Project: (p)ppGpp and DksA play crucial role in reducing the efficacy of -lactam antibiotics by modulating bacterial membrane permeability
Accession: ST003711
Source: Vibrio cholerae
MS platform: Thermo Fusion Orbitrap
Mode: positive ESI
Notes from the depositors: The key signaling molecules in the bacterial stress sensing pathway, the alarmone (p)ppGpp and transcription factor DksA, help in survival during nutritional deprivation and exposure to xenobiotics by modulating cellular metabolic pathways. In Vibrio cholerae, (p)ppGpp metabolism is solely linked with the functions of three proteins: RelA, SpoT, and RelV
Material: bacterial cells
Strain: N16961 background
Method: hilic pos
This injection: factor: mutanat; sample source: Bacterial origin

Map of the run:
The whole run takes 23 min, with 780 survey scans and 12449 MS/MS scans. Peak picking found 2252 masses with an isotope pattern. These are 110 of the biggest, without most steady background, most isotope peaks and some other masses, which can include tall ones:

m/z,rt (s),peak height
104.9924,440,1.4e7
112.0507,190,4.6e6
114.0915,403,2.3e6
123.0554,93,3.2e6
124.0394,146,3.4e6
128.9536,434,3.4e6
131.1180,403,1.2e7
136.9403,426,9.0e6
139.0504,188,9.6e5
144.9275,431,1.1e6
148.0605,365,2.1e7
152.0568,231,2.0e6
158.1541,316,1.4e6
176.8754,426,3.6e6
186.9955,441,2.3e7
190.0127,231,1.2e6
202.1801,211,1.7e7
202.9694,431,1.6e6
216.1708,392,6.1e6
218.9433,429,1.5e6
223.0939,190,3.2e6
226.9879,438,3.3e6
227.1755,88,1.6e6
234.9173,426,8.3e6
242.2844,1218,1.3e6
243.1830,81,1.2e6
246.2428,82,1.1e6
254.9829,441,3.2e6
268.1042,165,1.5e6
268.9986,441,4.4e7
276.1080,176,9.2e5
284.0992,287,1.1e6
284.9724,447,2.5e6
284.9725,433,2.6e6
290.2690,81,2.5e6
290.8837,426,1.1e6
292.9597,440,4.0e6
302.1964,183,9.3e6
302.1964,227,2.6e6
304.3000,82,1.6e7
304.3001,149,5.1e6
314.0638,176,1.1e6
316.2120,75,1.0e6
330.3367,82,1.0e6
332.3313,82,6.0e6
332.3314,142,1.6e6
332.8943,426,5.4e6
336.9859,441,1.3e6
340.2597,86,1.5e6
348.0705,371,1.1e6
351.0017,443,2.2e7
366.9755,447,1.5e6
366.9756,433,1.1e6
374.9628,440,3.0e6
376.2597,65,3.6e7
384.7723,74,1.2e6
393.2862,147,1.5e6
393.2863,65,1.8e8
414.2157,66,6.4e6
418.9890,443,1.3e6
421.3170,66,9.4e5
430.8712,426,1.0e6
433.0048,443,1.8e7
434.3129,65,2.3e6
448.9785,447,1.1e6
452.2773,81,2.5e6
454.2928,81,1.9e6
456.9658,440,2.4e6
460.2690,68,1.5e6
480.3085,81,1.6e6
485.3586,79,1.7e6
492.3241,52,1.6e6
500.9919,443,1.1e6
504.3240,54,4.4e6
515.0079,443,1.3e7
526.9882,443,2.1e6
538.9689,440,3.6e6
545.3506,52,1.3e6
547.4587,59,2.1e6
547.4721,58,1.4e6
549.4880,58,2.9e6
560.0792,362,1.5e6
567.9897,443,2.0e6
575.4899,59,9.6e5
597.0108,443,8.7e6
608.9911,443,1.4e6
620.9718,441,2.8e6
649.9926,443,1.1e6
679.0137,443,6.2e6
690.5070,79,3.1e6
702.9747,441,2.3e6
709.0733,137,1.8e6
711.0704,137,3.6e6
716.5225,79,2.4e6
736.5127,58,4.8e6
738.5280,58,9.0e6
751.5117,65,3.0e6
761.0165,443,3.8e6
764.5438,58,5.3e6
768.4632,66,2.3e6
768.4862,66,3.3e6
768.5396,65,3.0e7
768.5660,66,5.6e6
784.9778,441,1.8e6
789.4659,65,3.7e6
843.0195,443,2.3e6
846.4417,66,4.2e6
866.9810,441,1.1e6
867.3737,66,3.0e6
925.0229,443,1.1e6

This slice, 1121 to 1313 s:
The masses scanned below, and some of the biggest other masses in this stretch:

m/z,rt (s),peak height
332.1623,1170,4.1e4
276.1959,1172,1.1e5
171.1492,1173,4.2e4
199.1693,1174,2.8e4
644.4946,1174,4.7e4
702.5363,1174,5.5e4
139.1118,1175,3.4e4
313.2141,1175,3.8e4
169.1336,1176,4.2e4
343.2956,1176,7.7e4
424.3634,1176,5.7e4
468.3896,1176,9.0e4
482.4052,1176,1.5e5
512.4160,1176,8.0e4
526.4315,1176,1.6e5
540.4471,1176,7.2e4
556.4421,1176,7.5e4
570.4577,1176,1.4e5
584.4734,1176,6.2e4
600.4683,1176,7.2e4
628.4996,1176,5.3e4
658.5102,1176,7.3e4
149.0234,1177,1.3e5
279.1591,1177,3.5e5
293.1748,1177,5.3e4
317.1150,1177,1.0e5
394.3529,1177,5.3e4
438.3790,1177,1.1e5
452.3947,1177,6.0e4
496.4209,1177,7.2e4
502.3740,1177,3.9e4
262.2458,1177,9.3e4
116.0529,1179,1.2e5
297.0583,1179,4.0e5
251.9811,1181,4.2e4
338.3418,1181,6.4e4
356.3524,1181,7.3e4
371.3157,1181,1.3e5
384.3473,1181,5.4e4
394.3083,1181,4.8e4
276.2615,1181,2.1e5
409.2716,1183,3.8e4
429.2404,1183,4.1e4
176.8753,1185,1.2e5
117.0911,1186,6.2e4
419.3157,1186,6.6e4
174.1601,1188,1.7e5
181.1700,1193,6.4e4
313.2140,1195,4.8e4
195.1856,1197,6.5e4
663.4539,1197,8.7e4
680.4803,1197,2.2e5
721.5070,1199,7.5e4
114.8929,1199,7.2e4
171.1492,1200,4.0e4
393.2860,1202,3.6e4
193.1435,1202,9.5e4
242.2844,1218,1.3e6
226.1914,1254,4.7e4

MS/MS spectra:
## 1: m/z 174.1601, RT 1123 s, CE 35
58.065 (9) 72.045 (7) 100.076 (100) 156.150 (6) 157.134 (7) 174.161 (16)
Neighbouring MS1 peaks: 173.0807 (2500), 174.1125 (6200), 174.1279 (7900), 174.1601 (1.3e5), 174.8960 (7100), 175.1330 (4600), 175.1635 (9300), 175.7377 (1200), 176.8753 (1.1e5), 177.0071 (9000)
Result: [M+H]+ of C8H19N3O; best candidate, uncertain: N-[3-(3-aminopropylamino)propyl]acetamide, CC(=O)NCCCNCCCN.
Ranked candidates for C8H19N3O [M+H]+:
N-[3-(3-aminopropylamino)propyl]acetamide, CC(=O)NCCCNCCCN: 52%
other: 48%
Peaks:
58.065 C3H8N+
72.045 C3H6NO+
100.076 C5H10NO+
156.150 C8H18N3+
157.134 C8H17N2O+
174.161 C8H20N3O+ (precursor)

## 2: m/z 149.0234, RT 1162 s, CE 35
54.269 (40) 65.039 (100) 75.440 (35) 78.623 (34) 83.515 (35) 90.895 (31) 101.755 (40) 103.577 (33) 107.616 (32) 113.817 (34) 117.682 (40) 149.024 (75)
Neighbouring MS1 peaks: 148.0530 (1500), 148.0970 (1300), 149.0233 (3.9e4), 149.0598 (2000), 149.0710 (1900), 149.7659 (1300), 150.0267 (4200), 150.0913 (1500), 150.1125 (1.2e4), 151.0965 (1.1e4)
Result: Composition C8H5O3+; not identified further. This scan alone may not settle the call. Much of the strong signal is not assigned to this ion.

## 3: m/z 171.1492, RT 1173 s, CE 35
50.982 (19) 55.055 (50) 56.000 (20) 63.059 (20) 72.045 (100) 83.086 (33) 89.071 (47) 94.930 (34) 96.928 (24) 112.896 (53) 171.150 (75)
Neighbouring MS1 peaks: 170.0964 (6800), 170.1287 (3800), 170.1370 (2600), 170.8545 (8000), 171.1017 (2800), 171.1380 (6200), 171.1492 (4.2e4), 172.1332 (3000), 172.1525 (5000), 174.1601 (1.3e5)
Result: [M+H]+ of C9H18N2O; best candidate, uncertain: 3-Cyclohexyl-1,1-dimethylurea, CN(C)C(=O)NC1CCCCC1.
Ranked candidates for C9H18N2O [M+H]+:
3-Cyclohexyl-1,1-dimethylurea, CN(C)C(=O)NC1CCCCC1: 59%
N,N,4,4,6-pentamethyl-5,6-dihydro-1,3-oxazin-2-amine, CC1CC(C)(C)N=C(N(C)C)O1: 5%
other: 36%
Peaks:
55.055 C4H7+
72.045 C3H6NO+
83.086 C6H11+
89.071 C3H9N2O+
171.150 C9H19N2O+ (precursor)

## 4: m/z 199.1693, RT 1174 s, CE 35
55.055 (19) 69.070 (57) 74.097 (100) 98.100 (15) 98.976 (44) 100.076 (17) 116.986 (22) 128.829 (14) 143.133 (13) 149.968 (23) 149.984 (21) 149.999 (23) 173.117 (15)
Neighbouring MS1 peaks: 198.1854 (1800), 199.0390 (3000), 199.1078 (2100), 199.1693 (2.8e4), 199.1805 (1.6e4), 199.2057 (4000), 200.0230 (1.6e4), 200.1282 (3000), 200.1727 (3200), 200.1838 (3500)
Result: Ion C12H23O2+, likely [M+H]+ of C12H22O2; structure open. Much of the strong signal is not assigned to this ion. The spectrum may be mixed.

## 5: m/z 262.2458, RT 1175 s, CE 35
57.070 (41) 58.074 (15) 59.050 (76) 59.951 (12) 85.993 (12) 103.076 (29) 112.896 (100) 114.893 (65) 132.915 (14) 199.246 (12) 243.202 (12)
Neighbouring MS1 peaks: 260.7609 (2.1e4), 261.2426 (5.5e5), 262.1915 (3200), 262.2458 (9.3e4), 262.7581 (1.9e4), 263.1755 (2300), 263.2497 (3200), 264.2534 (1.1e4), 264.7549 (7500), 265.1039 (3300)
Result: Composition C15H33O3+; not identified further. What was isolated is the M+1 isotope of that ion.

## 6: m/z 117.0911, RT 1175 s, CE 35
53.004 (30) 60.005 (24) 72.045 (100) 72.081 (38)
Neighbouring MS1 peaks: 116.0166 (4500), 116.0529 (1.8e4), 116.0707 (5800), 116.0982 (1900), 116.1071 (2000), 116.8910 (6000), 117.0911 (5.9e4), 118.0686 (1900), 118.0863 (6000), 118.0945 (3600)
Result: Ion C6H13O2+, likely [M+H]+ of C6H12O2; structure open. Much of the strong signal is not assigned to this ion.

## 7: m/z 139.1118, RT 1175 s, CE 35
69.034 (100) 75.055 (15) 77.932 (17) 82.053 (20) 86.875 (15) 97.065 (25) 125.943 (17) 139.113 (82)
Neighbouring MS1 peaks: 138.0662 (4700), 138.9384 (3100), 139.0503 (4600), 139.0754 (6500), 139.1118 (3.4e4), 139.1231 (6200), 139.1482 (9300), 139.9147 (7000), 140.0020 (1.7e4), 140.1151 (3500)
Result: Ion C9H15O+, likely [M+H]+ of C9H14O; structure open. This scan alone may not settle the call.
Ranked candidates for C9H14O [M+H]+:
Isophorone, CC1=CC(=O)CC(C)(C)C1: 24%
Nona-2,5-dien-4-one, CC=CC(=O)C=CCCC: 4%
6-methylocta-2,5-dien-4-one, CC=CC(=O)C=C(C)CC: 4%
other: 68%
Peaks:
69.034 C4H5O+
97.065 C6H9O+
139.113 C9H15O+ (precursor)

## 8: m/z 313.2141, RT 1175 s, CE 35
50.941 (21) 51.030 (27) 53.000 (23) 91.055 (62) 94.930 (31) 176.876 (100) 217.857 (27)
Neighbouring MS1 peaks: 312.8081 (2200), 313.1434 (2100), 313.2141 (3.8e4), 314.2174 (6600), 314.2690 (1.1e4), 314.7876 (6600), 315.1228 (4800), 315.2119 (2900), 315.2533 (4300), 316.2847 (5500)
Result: Composition C16H34KO3+; not identified further. This ion alone may not settle the call. Much of the strong signal is not assigned to this ion.

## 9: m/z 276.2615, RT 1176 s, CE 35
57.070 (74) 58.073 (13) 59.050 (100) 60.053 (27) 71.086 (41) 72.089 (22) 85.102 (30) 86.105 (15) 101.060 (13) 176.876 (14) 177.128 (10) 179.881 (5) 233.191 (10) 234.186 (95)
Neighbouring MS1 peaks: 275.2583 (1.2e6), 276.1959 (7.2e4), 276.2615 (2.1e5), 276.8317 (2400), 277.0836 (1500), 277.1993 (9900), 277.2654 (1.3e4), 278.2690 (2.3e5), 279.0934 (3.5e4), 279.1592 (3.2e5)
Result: Ion C16H35O3+, likely [M+H]+ of C16H34O3; structure open. What was isolated is the M+1 isotope of that ion.

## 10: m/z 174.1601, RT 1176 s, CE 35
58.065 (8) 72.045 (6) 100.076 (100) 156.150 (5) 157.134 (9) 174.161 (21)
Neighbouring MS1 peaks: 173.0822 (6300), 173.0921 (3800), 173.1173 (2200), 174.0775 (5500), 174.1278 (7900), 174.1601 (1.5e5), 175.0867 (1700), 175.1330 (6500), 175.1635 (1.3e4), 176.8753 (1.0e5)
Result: [M+H]+ of C8H19N3O; best candidate, uncertain: N-[3-(3-aminopropylamino)propyl]acetamide, CC(=O)NCCCNCCCN. Class: Carboxylic acids and derivatives.
Ranked candidates for C8H19N3O [M+H]+:
N-[3-(3-aminopropylamino)propyl]acetamide, CC(=O)NCCCNCCCN: 52%
other: 48%
Peaks:
58.065 C3H8N+
72.045 C3H6NO+
100.076 C5H10NO+
156.150 C8H18N3+
157.134 C8H17N2O+
174.161 C8H20N3O+ (precursor)

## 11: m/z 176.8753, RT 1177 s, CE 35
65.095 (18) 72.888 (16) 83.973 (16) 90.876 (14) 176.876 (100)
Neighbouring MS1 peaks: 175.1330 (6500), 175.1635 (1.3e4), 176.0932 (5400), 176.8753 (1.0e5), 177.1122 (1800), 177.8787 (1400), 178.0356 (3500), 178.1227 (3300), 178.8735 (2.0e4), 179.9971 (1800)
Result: Likely inorganic or metal-containing ion.

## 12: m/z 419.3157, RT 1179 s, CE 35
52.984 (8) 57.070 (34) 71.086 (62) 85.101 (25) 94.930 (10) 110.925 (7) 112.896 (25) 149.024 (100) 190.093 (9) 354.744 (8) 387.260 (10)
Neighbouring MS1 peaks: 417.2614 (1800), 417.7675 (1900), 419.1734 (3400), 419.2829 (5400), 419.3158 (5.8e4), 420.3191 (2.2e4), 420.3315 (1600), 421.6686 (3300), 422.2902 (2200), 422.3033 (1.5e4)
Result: Ranked ion formulas (unconfirmed): C26H43O4+, score 0.74. Assuming C26H43O4+: fragments: 149.024 C8H5O3+, 85.101 C6H13+, 71.086 C5H11+, 57.070 C4H9+. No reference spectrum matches.

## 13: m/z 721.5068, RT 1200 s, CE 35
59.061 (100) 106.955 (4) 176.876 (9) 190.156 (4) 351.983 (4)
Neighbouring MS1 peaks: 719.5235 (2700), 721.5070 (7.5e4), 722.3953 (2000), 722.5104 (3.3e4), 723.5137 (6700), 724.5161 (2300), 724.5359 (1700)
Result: Composition C44H70N2O4P+; not identified further. This ion alone may not settle the call.
Peaks:
59.061 C2H7N2+

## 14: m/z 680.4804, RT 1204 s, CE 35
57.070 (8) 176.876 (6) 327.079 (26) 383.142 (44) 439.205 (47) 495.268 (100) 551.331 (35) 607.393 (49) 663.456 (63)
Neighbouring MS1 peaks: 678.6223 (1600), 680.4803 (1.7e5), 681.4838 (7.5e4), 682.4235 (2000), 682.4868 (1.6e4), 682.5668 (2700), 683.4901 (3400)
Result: [M+NH4]+ of C42H63O4P, probably Tris(2,4-di-tert-butylphenyl)phosphate, CC(C)(C)c1ccc(OP(=O)(Oc2ccc(C(C)(C)C)cc2C(C)(C)C)Oc2ccc(C(C)(C)C)cc2C(C)(C)C)c(C(C)(C)C)c1.
Ranked candidates for C42H63O4P [M+NH4]+:
Tris(2,4-di-tert-butylphenyl)phosphate, CC(C)(C)c1ccc(OP(=O)(Oc2ccc(C(C)(C)C)cc2C(C)(C)C)Oc2ccc(C(C)(C)C)cc2C(C)(C)C)c(C(C)(C)C)c1: 83%
other: 17%
Peaks:
57.070 C4H9+ (*C(C)(C)C)
327.079 C18H16O4P+
383.142 C22H24O4P+
439.205 C26H32O4P+
495.268 C30H40O4P+
551.331 C34H48O4P+
607.393 C38H56O4P+
663.456 C42H64O4P+

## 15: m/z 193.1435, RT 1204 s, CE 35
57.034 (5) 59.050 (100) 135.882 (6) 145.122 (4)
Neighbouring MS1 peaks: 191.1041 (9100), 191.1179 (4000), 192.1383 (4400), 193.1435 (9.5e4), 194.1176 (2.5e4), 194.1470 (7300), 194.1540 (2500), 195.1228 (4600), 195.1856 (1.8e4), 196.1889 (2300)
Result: Ion C9H21O4+, likely [M+H]+ of C9H20O4; structure open.
Peaks:
57.034 C3H5O+
59.050 C3H7O+

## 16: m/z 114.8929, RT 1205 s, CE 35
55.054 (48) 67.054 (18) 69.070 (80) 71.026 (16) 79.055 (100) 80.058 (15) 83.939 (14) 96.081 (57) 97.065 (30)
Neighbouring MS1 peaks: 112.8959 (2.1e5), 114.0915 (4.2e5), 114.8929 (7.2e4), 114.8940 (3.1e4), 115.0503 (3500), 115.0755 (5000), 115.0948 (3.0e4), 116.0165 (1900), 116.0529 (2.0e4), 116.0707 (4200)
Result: No confident formula. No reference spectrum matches. The spectrum may be mixed.

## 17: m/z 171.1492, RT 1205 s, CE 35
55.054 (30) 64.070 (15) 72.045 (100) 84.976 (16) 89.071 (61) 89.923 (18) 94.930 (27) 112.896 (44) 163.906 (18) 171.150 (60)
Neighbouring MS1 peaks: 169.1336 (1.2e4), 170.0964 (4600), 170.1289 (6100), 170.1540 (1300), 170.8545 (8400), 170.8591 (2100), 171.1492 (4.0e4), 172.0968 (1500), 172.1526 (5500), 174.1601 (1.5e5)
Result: Ion C9H19N2O+, likely [M+H]+ of C9H18N2O; structure open. This scan alone may not settle the call.
Ranked candidates for C9H18N2O [M+H]+:
3-Cyclohexyl-1,1-dimethylurea, CN(C)C(=O)NC1CCCCC1: 35%
other: 65%
Peaks:
55.054 C4H7+
72.045 C3H6NO+
89.071 C3H9N2O+
171.150 C9H19N2O+ (precursor)

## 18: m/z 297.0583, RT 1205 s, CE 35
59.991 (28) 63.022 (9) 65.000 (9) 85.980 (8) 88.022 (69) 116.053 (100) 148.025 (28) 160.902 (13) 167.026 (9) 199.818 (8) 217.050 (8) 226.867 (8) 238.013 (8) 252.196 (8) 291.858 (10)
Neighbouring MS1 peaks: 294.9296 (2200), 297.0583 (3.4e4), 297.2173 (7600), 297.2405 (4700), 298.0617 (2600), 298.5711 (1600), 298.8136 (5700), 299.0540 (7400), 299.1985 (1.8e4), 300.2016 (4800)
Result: Best ion formula, uncertain: C9H17N2O5S2+.
Peaks:
59.991 CH2NS+
88.022 C3H6NS+
116.053 C5H10NS+

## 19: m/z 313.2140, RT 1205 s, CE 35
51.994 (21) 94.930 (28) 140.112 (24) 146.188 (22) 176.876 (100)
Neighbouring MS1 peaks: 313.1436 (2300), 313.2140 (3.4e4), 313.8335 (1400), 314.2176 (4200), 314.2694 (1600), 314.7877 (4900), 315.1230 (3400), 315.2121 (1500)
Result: Composition C16H34KO3+; not identified further. This ion alone may not settle the call. Much of the strong signal is not assigned to this ion.

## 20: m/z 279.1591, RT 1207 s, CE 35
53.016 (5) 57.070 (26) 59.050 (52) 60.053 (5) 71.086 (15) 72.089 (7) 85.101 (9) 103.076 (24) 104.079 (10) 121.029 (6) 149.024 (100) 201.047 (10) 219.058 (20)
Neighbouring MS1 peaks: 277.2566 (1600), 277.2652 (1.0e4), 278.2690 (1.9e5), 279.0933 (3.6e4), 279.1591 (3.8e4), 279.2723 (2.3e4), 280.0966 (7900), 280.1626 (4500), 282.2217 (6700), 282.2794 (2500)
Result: Ion C16H23O4+, likely [M+H]+ of C16H22O4; structure open. Class: Benzene and substituted derivatives. The spectrum may be mixed.
Peaks:
57.070 C4H9+
59.050 C3H7O+
71.086 C5H11+
85.101 C6H13+
103.076 C5H11O2+
121.029 C7H5O2+
149.024 C8H5O3+

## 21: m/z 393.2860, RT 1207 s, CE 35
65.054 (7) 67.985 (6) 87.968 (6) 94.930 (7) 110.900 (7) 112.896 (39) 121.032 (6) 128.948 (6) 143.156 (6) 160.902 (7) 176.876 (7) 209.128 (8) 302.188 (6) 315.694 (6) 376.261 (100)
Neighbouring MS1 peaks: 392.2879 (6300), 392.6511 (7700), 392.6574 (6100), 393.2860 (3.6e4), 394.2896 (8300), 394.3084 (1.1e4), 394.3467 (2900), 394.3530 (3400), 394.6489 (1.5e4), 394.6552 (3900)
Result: Best ion formula, uncertain: C21H37N4O3+. This scan alone may not settle the call.
Peaks:
376.261 C21H34N3O3+

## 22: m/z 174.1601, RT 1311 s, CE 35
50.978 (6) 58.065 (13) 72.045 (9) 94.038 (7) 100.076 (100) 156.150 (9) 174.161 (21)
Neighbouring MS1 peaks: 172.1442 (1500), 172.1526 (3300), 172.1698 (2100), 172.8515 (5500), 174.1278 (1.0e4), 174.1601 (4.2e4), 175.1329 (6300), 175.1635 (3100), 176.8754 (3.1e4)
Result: [M+H]+ of C8H19N3O; best candidate, uncertain: N-[3-(3-aminopropylamino)propyl]acetamide, CC(=O)NCCCNCCCN. Class: Carboxylic acids and derivatives.
Ranked candidates for C8H19N3O [M+H]+:
N-[3-(3-aminopropylamino)propyl]acetamide, CC(=O)NCCCNCCCN: 51%
other: 49%
Peaks:
58.065 C3H8N+
72.045 C3H6NO+
100.076 C5H10NO+
156.150 C8H18N3+
174.161 C8H20N3O+ (precursor)

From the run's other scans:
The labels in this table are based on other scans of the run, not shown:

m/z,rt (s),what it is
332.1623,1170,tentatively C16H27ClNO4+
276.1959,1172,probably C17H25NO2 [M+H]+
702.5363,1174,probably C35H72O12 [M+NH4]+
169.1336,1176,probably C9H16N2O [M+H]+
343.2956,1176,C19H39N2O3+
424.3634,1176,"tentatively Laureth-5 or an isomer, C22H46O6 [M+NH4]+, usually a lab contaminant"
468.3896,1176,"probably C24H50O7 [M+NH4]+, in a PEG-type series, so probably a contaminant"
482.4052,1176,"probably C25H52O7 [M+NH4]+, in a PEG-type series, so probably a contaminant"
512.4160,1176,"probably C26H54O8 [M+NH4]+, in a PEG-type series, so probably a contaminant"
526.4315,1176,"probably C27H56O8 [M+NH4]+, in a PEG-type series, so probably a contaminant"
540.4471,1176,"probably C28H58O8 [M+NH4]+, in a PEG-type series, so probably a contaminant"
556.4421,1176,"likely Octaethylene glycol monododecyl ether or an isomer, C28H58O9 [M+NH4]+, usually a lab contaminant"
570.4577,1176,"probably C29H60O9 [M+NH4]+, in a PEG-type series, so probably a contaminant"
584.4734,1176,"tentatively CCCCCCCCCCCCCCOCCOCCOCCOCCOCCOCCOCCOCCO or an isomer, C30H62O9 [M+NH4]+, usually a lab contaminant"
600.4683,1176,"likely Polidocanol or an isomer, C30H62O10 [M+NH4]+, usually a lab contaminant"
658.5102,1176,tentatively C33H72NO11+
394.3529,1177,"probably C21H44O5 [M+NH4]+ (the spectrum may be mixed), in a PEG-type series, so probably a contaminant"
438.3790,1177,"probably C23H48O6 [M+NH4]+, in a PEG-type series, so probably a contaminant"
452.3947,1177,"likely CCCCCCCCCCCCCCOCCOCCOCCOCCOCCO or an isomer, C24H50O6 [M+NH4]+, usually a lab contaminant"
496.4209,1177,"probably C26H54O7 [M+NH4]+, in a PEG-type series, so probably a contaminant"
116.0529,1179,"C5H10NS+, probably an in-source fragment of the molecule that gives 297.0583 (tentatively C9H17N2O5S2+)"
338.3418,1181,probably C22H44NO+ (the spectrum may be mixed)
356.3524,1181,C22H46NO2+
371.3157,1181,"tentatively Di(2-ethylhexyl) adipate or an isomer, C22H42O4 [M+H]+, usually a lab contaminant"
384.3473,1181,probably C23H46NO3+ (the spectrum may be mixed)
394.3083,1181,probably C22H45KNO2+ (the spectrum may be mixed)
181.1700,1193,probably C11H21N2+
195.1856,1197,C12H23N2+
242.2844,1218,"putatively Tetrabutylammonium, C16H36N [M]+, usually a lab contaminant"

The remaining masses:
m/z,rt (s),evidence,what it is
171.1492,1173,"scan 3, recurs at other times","tentatively 3-Cyclohexyl-1,1-dimethylurea, C9H18N2O [M+H]+ (perhaps background, or a peak's tail)"
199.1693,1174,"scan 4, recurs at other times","probably C12H22O2 [M+H]+ (the spectrum may be mixed) (perhaps background, or a peak's tail)"
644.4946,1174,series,"probably an ethoxylated polymer, in a series with steps of C2H4O"
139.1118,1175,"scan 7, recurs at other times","probably C9H14O [M+H]+ (perhaps background, or a peak's tail)"
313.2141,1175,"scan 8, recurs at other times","probably C16H34KO3+ (the spectrum may be mixed) (perhaps background, or a peak's tail)"
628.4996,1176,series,"probably an ethoxylated polymer, in a series with steps of C2H4O"
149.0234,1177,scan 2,probably C8H5O3+ (the spectrum may be mixed)
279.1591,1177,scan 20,probably C16H22O4 [M+H]+ (the spectrum may be mixed)
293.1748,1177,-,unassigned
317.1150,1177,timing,probably [M+K]+ of the molecule that gives 279.1591 (C16H22O4)
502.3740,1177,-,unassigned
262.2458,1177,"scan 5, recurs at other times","perhaps an isotope peak of C15H33O3+ (perhaps background, or a peak's tail)"
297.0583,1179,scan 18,tentatively C9H17N2O5S2+
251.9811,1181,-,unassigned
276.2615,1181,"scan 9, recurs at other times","perhaps an isotope peak of C16H35O3+ (perhaps background, or a peak's tail)"
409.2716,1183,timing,"probably [M+K]+ of the molecule that gives 371.3157 (tentatively Di(2-ethylhexyl) adipate or an isomer), usually a lab contaminant"
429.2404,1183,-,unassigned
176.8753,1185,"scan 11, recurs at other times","probably an inorganic or metal-containing ion (perhaps background, or a peak's tail)"
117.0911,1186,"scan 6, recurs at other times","probably C6H12O2 [M+H]+ (the spectrum may be mixed) (perhaps background, or a peak's tail)"
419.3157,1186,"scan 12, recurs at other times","unassigned (perhaps background, or a peak's tail)"
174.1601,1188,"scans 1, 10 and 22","tentatively N-[3-(3-aminopropylamino)propyl]acetamide, C8H19N3O [M+H]+"
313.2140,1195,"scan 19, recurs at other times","probably C16H34KO3+ (the spectrum may be mixed) (perhaps background, or a peak's tail)"
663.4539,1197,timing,"probably [M+H]+ of the molecule that gives 680.4803 (likely Tris(2,4-di-tert-butylphenyl)phosphate), usually a lab contaminant"
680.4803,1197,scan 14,"likely Tris(2,4-di-tert-butylphenyl)phosphate, C42H63O4P [M+NH4]+, usually a lab contaminant"
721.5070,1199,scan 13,probably C44H70N2O4P+
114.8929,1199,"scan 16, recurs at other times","unassigned (perhaps background, or a peak's tail)"
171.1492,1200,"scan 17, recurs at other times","probably C9H18N2O [M+H]+ (perhaps background, or a peak's tail)"
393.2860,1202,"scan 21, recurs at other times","tentatively C21H37N4O3+ (perhaps background, or a peak's tail)"
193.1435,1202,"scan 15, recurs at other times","probably C9H20O4 [M+H]+ (perhaps background, or a peak's tail)"
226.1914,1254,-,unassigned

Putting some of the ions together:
- At 1177 s, 2 masses probably come from one molecule, C16H22O4: 279.1591 [M+H]+ and 317.1150 [M+K]+.
- At 1181 s, 2 masses probably come from one molecule, tentatively Di(2-ethylhexyl) adipate or an isomer (C22H42O4), usually a lab contaminant: 371.3157 [M+H]+ and 409.2716 [M+K]+.
- At 1197 s, 2 masses probably come from one molecule, likely Tris(2,4-di-tert-butylphenyl)phosphate (C42H63O4P), usually a lab contaminant: 680.4803 [M+NH4]+ and 663.4539 [M+H]+.